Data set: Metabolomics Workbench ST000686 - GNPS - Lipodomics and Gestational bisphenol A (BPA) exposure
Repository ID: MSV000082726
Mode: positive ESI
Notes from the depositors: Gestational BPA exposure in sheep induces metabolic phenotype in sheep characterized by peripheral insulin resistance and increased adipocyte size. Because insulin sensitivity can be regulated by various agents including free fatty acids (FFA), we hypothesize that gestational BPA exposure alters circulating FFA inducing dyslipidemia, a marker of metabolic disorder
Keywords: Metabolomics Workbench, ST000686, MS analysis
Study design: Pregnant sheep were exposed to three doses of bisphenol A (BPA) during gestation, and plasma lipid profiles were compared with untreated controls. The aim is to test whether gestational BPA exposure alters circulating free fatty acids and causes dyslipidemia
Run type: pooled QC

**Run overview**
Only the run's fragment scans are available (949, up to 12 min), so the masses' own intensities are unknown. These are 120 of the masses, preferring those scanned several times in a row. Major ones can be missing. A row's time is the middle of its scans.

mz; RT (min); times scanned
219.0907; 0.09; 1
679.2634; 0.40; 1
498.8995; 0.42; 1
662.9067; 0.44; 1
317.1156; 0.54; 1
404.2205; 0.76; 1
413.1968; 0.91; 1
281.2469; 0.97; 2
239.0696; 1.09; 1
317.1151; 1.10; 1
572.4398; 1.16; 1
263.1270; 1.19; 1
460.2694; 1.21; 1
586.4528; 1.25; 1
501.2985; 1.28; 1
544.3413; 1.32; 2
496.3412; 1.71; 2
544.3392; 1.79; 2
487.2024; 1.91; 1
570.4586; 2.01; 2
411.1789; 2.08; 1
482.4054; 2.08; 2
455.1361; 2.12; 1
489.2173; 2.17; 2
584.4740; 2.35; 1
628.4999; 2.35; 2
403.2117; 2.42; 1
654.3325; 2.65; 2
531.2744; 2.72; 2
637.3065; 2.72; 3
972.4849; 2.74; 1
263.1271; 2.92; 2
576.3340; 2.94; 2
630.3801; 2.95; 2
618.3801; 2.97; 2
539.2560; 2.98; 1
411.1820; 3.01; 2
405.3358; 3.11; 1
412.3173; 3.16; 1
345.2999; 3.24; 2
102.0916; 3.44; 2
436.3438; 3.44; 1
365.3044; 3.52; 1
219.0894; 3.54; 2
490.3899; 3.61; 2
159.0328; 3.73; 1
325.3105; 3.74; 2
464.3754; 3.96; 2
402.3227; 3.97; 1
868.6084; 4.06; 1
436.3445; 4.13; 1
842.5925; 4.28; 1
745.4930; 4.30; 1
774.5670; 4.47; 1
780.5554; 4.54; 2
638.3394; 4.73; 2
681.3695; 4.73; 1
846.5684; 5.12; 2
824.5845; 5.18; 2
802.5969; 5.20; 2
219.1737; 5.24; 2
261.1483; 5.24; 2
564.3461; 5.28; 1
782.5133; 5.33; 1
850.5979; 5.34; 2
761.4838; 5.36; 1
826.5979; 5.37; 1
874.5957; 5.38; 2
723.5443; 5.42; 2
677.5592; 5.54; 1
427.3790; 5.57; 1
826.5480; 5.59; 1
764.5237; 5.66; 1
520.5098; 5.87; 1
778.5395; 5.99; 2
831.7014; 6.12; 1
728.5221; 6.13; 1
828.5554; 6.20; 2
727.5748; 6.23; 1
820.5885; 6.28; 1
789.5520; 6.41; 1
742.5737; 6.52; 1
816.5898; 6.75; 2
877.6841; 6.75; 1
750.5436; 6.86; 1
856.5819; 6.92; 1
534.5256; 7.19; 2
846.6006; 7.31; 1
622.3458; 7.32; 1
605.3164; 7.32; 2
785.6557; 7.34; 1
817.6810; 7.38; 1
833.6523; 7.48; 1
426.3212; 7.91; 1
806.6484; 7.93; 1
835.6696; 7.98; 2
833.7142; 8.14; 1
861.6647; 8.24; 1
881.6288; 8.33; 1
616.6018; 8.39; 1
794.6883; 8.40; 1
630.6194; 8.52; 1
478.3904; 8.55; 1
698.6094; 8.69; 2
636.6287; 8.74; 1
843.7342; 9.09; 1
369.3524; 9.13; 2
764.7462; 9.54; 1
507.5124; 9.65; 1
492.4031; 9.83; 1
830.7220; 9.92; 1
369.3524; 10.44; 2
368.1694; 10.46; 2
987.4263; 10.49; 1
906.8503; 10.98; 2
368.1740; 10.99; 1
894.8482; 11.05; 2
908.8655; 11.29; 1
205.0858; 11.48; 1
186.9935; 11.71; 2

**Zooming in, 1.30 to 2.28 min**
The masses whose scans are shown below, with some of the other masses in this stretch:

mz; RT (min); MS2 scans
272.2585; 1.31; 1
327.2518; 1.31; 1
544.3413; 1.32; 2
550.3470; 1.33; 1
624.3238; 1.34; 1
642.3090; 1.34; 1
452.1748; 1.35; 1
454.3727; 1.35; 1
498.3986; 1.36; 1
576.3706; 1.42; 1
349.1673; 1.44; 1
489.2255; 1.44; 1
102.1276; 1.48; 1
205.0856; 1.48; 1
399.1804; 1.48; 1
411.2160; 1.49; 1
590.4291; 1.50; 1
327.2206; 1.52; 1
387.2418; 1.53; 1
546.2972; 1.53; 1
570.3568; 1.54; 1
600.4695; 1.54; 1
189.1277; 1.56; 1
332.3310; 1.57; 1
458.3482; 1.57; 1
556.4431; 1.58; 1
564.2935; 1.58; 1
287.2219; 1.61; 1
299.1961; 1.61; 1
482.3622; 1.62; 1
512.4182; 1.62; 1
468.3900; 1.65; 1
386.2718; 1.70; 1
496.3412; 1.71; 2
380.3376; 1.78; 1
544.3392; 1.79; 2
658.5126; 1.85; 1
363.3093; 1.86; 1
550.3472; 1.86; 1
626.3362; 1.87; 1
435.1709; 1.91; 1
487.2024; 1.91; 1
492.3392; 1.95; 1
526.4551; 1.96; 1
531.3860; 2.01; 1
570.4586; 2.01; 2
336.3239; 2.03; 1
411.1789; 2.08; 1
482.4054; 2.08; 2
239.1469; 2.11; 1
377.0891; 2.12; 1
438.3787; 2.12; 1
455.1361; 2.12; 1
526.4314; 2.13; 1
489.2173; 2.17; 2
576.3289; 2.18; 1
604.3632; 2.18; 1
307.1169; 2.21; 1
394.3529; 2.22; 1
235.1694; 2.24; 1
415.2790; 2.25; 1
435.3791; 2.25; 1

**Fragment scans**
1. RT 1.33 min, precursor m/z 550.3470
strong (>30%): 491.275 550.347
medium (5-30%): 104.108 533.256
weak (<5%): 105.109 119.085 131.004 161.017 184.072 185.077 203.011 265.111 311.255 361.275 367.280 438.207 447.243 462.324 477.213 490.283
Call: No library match. No formula scored well. Neutral losses: C3H9N to 491.275. By mass alone: 104.108 C5H14NO+.

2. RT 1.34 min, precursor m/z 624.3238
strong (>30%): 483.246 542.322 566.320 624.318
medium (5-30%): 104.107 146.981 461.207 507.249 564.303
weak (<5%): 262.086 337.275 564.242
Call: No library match. No formula scored well. Neutral losses: C2H4O2 to 564.303. By mass alone: 104.107 C5H14NO+.

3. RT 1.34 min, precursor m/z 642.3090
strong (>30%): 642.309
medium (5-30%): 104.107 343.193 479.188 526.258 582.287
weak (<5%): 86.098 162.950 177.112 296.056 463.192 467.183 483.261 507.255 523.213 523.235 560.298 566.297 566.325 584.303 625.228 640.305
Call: Tentatively Benzyl butyl phthalate, CCCCOC(=O)c1ccccc1C(=O)OCc1ccccc1 or a related isomer (C19H20O4, [2M+NH4]+). Another ion of the same compound would help confirm this. Estimated probability 0.53.
Peaks: 104.107 = C5H14NO+ | 296.056 = C16H10NO5+ | 463.192 = C31H27O4+ loss of C7H17NO4 | 467.183 = C30H27O5+ loss of C8H17NO3 | 479.188 = C31H27O5+ loss of C7H17NO3 | 523.213 = C33H31O6+ loss of C5H13NO2 | 526.258 = C33H36NO5+ loss of C5H8O3 | 560.298 = C34H42NO6+ loss of C4H2O2 | 582.287 = C36H40NO6+ loss of C2H4O2 | 584.303 = C36H42NO6+ loss of C2H2O2

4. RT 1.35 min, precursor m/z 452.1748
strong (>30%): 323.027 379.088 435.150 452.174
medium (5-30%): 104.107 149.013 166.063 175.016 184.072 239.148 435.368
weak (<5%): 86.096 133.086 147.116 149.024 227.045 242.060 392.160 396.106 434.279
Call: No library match. No formula scored well. Neutral losses: NH3 to 435.150. By mass alone: 104.107 C5H14NO+.

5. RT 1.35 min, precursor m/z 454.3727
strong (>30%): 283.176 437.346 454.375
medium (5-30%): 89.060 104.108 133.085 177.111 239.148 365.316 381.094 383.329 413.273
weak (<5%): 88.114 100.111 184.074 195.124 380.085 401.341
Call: Likely formula C23H48O7 ([M+NH4]+, ion C23H52NO7+). Estimated probability 0.96. Likely class: Organooxygen compounds.
Peaks: 89.060 = C4H9O2+ | 133.085 = C6H13O3+ | 177.111 = C8H17O4+ | 239.148 = C10H23O6+ | 283.176 = C12H27O7+ loss of C11H25N | 437.346 = C23H49O7+ loss of NH3 | 454.375 = C23H52NO7+ precursor
Structure candidates for C23H48O7 [M+NH4]+, most likely first: 0.39 CCCCCCCCCCCOCCOCCOCCOCCOCCOCCO | 0.03 CCCCCCCCCC(C)OCCOCCOCCOCCOCCOCCO (in silico) | 0.58 none of these

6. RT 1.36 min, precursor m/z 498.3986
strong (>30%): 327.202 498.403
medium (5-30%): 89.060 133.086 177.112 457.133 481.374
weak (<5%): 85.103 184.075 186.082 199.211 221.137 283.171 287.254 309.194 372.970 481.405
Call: Likely formula C25H52O8 ([M+NH4]+, ion C25H56NO8+). Estimated probability 0.96. Likely class: Organooxygen compounds.
Peaks: 89.060 = C4H9O2+ | 133.086 = C6H13O3+ | 177.112 = C8H17O4+ | 327.202 = C14H31O8+ loss of C11H25N | 481.374 = C25H53O8+ loss of NH3 | 498.403 = C25H56NO8+ precursor

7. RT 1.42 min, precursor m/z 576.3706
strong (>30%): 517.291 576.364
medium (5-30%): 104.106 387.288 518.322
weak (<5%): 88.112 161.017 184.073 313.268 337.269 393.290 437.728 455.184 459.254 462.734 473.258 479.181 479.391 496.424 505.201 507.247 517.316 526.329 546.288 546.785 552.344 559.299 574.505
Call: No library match. Tentative formulas, best first: C36H50NO5+, score 0.27. By mass alone: 104.106 C5H14NO+, 88.112 C5H14N+.

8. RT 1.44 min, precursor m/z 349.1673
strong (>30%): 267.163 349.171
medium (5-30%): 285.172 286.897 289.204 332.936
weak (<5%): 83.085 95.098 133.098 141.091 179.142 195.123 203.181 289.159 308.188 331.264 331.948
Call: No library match. Tentative formulas, best first: C20H21N4O2+, score 0.12.

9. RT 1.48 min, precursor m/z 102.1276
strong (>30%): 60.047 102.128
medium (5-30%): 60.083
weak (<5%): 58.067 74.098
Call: Ion formula probably C6H16N+.

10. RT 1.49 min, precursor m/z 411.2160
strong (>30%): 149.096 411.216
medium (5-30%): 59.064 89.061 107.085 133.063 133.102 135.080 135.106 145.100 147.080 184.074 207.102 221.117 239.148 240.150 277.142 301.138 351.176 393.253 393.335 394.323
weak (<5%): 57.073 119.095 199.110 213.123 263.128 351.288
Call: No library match. No formula scored well. By mass alone: 133.102 C10H13+, 89.061 C4H9O2+.

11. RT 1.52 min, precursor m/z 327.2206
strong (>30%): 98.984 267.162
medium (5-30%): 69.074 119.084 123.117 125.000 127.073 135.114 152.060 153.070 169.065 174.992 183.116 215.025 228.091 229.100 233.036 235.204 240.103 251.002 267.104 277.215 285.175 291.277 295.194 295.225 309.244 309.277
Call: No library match. No formula scored well. Neutral losses: CH4O to 295.194, C3H6 to 285.175. By mass alone: 123.117 C9H15+.

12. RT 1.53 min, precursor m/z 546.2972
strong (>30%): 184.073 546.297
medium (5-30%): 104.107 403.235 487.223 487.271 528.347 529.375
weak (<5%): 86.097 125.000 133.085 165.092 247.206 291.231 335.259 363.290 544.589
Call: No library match. No formula scored well. Neutral losses: C3H9N to 487.223. By mass alone: 104.107 C5H14NO+.

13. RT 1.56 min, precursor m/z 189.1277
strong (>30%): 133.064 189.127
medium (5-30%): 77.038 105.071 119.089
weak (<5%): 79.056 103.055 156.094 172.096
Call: Ion formula C13H17O+; adduct and structure open. Estimated probability 0.99.
Peaks: 77.038 = C6H5+ loss of C7H12O | 103.055 = C8H7+ loss of C5H10O | 133.064 = C9H9O+ loss of C4H8 | 189.127 = C13H17O+ precursor
Structure candidates for C13H16O [M+H]+, most likely first: 0.12 1-(4-ethylphenyl)-3-methylbut-2-en-1-one, CCc1ccc(C(=O)C=C(C)C)cc1 | 0.88 none of these

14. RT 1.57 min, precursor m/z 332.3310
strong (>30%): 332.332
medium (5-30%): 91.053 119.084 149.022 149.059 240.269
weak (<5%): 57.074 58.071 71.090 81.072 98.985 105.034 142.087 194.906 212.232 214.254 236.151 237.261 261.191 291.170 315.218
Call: Ion formula C23H42N+; adduct and structure open.

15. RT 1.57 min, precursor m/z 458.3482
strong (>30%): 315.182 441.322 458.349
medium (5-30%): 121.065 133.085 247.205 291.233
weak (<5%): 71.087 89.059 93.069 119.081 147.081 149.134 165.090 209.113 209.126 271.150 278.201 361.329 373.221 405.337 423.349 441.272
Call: Likely formula C25H44O6 ([M+NH4]+, ion C25H48NO6+). Estimated probability 0.98. Likely class: Benzene and substituted derivatives.
Peaks: 71.087 = C5H11+ | 121.065 = C8H9O+ | 165.090 = C10H13O2+ | 247.205 = C17H27O+ | 315.182 = C16H27O6+ loss of C9H21N | 441.322 = C25H45O6+ loss of NH3 | 458.349 = C25H48NO6+ precursor
Structure candidates for C25H44O6 [M+NH4]+, most likely first: 0.50 CCCCCCC(C)(C)c1ccc(OCCOCCOCCOCCOCCO)cc1 | 0.06 CCCCCCCCCc1ccc(OCCOCCOCCOCCOCCO)cc1 | 0.04 CCC(C)CCC(CC)c1ccc(OCCOCCOCCOCCOCCO)cc1 | 0.04 CCCCCC(C)(CC)c1ccc(OCCOCCOCCOCCOCCO)cc1 | 0.36 none of these

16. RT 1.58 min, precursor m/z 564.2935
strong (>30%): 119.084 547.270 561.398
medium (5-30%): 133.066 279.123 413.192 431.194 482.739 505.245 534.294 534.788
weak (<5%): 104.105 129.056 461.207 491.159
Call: Ion formula probably C33H42NO7+. Estimated probability 0.57.
Peaks: 119.084 = C9H11+ | 133.066 = C9H9O+ | 279.123 = C15H19O5+ | 413.192 = C24H29O6+ loss of C9H13NO | 547.270 = C33H39O7+ loss of NH3

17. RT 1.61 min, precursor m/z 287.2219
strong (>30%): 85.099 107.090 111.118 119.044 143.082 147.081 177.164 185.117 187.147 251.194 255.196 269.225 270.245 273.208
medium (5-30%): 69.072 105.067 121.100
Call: Ion formula probably C16H31O4+. Estimated probability 0.71.
Peaks: 111.118 = C8H15+ loss of C8H16O4 | 121.100 = C9H13+ | 147.081 = C10H11O+ | 177.164 = C13H21+ | 185.117 = C10H17O3+ loss of C6H14O | 187.147 = C14H19+ | 255.196 = C15H27O3+ loss of CH4O | 273.208 = C15H29O4+ loss of CH2

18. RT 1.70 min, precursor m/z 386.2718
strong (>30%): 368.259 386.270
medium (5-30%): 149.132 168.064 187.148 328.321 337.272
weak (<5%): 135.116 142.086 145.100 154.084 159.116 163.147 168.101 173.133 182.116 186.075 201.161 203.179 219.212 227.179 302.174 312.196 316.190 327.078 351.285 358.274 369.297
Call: Likely formula C24H35NO3 ([M+H]+, ion C24H36NO3+). Estimated probability 0.89.
Peaks: 135.116 = C10H15+ | 142.086 = C7H12NO2+ | 145.100 = C11H13+ | 149.132 = C11H17+ | 159.116 = C12H15+ | 163.147 = C12H19+ | 168.064 = C8H10NO3+ | 168.101 = C9H14NO2+ | 173.133 = C13H17+ | 182.116 = C10H16NO2+ | 187.148 = C14H19+ loss of C10H17NO3 | 203.179 = C15H23+ loss of C9H13NO3 | 219.212 = C16H27+ loss of C8H9NO3 | 227.179 = C17H23+ loss of C7H13NO3 | 302.174 = C18H24NO3+ loss of C6H12 | 312.196 = C20H26NO2+ loss of C4H10O | 316.190 = C19H26NO3+ loss of C5H10 | 358.274 = C23H36NO2+ loss of CO | 368.259 = C24H34NO2+ loss of H2O | 386.270 = C24H36NO3+ precursor
Structure candidates for C24H35NO3 [M+H]+, most likely first: 0.07 CC=C(C)C1C(C)=CC2CCCC(C)C2C1C(O)=C1C(=O)NC(C(C)C)C1=O (in silico) | 0.05 CC=C(C)C1C(C)=CC2CCCC(C)C2C1C(=O)C1=C(O)C(CC)N(C)C1=O (in silico) | 0.88 none of these

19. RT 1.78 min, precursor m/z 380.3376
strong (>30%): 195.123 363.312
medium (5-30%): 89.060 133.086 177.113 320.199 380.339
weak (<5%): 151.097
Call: Likely 3,6,9,12-Tetraoxatetracosan-1-ol, CCCCCCCCCCCCOCCOCCOCCOCCO or a close isomer (C20H42O5, [M+NH4]+). Estimated probability 0.79. Likely class: Organooxygen compounds.
Peaks: 195.123 = C8H19O5+ loss of C12H27N | 363.312 = C20H43O5+ loss of NH3 | 380.339 = C20H46NO5+ precursor

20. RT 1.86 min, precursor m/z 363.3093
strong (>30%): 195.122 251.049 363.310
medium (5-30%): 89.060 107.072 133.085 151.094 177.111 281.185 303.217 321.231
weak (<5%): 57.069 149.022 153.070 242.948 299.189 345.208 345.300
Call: Comes out with scan 19, and together they fit one molecule, C20H42O5, as [M+NH4]+ there and [M+H]+ here. That would make the ion C20H43O5+.
Peaks: 107.072 = C4H11O3+ | 195.122 = C8H19O5+ loss of C12H24 | 345.300 = C20H41O4+ loss of H2O | 363.310 = C20H43O5+ precursor
Structure candidates for C20H42O5 [M+H]+, most likely first: 0.48 3,6,9,12-Tetraoxatetracosan-1-ol, CCCCCCCCCCCCOCCOCCOCCOCCO | 0.52 none of these

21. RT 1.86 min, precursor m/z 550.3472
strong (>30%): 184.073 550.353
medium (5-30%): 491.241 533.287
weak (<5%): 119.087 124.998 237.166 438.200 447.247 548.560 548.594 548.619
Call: Ion formula probably C27H53NO8P+. Estimated probability 0.58.
Peaks: 119.087 = C9H11+ | 184.073 = C5H15NO4P+ | 447.247 = C22H40O7P+ loss of C5H13NO | 550.353 = C27H53NO8P+ precursor

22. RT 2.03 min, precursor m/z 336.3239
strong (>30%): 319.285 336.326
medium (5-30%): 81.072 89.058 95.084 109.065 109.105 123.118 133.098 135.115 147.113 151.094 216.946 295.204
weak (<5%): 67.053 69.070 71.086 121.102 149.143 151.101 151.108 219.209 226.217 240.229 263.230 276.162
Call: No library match. Tentative formulas, best first: C22H42NO+, score 0.16. By mass alone: 123.118 C9H15+.

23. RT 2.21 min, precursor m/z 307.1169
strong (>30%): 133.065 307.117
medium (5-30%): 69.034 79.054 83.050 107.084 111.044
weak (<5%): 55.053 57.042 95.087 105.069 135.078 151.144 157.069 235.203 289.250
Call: Ion formula C16H19O6+; adduct and structure open. Estimated probability 0.96.
Peaks: 69.034 = C4H5O+ | 79.054 = C6H7+ | 83.050 = C5H7O+ | 105.069 = C8H9+ | 111.044 = C6H7O2+ loss of C10H12O4 | 133.065 = C9H9O+ loss of C7H10O5 | 307.117 = C16H19O6+ precursor

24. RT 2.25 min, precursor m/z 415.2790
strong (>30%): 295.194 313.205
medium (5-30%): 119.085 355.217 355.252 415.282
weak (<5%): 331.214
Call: Ion formula probably C21H44KO5+. Another ion of the same compound would help confirm this. Much of the strong signal is not assigned to this ion.

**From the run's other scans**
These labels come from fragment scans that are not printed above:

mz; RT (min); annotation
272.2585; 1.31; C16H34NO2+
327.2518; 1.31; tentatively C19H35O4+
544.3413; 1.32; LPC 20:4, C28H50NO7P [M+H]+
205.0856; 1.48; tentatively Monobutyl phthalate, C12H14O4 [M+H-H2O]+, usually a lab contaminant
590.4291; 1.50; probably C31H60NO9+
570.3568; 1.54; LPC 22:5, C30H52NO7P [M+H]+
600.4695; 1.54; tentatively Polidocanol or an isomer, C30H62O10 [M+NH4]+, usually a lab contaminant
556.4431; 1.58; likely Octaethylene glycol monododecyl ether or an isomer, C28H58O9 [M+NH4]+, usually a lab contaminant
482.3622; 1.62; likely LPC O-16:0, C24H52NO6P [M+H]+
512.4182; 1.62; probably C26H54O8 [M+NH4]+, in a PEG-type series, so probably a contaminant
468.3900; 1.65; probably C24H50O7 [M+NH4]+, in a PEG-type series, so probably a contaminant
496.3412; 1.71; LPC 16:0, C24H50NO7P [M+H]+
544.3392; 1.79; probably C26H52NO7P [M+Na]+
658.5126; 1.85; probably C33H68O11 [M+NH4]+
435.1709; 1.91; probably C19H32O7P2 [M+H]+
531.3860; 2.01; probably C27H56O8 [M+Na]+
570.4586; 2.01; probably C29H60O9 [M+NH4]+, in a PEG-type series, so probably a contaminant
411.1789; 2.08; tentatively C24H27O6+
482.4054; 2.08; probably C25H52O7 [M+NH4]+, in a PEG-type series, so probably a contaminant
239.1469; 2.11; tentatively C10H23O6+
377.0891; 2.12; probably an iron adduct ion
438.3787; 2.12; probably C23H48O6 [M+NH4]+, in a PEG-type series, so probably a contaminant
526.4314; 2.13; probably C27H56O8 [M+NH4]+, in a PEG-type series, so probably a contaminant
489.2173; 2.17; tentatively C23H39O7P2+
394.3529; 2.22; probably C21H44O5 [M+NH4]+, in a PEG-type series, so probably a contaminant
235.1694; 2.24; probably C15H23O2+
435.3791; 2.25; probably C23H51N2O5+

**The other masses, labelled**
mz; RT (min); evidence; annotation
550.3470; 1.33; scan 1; not assigned
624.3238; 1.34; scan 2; not assigned
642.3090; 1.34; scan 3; tentatively Benzyl butyl phthalate or an isomer, C19H20O4 [2M+NH4]+, usually a lab contaminant
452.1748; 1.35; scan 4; not assigned
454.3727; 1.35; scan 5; probably C23H48O7 [M+NH4]+
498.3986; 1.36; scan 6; probably C25H52O8 [M+NH4]+
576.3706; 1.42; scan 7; not assigned
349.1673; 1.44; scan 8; not assigned
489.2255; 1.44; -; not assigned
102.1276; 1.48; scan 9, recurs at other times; tentatively C6H16N+ (perhaps background, or a peak's tail)
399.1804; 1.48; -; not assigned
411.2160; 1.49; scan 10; not assigned
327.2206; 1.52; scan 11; not assigned
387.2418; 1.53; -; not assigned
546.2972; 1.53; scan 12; not assigned
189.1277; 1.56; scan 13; C13H17O+
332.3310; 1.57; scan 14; probably C23H42N+
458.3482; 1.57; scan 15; probably C25H44O6 [M+NH4]+
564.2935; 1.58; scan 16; tentatively C33H42NO7+
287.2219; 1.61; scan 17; tentatively C16H31O4+
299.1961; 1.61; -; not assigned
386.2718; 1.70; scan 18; probably C24H35NO3 [M+H]+
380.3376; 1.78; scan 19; likely 3,6,9,12-Tetraoxatetracosan-1-ol or an isomer, C20H42O5 [M+NH4]+, usually a lab contaminant
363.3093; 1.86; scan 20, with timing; probably [M+H]+ of the molecule that gives 380.3376 (likely 3,6,9,12-Tetraoxatetracosan-1-ol or an isomer), usually a lab contaminant
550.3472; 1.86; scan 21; tentatively C27H53NO8P+
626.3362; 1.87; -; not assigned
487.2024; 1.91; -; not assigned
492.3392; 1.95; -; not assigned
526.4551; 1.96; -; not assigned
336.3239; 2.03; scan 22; not assigned
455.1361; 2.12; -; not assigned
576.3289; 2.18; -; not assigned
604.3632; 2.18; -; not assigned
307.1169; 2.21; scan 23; C16H19O6+
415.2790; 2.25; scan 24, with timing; probably [M+K]+ of the molecule that gives 394.3529 (C21H44O5), in a PEG-type series, so probably a contaminant

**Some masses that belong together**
- At 1.78 min, 2 masses probably come from one molecule, likely 3,6,9,12-Tetraoxatetracosan-1-ol or an isomer (C20H42O5), usually a lab contaminant: 380.3376 [M+NH4]+ and 363.3093 [M+H]+.
- At 2.22 min, 2 masses probably come from one molecule, C21H44O5, in a PEG-type series, so probably a contaminant: 394.3529 [M+NH4]+ and 415.2790 [M+K]+.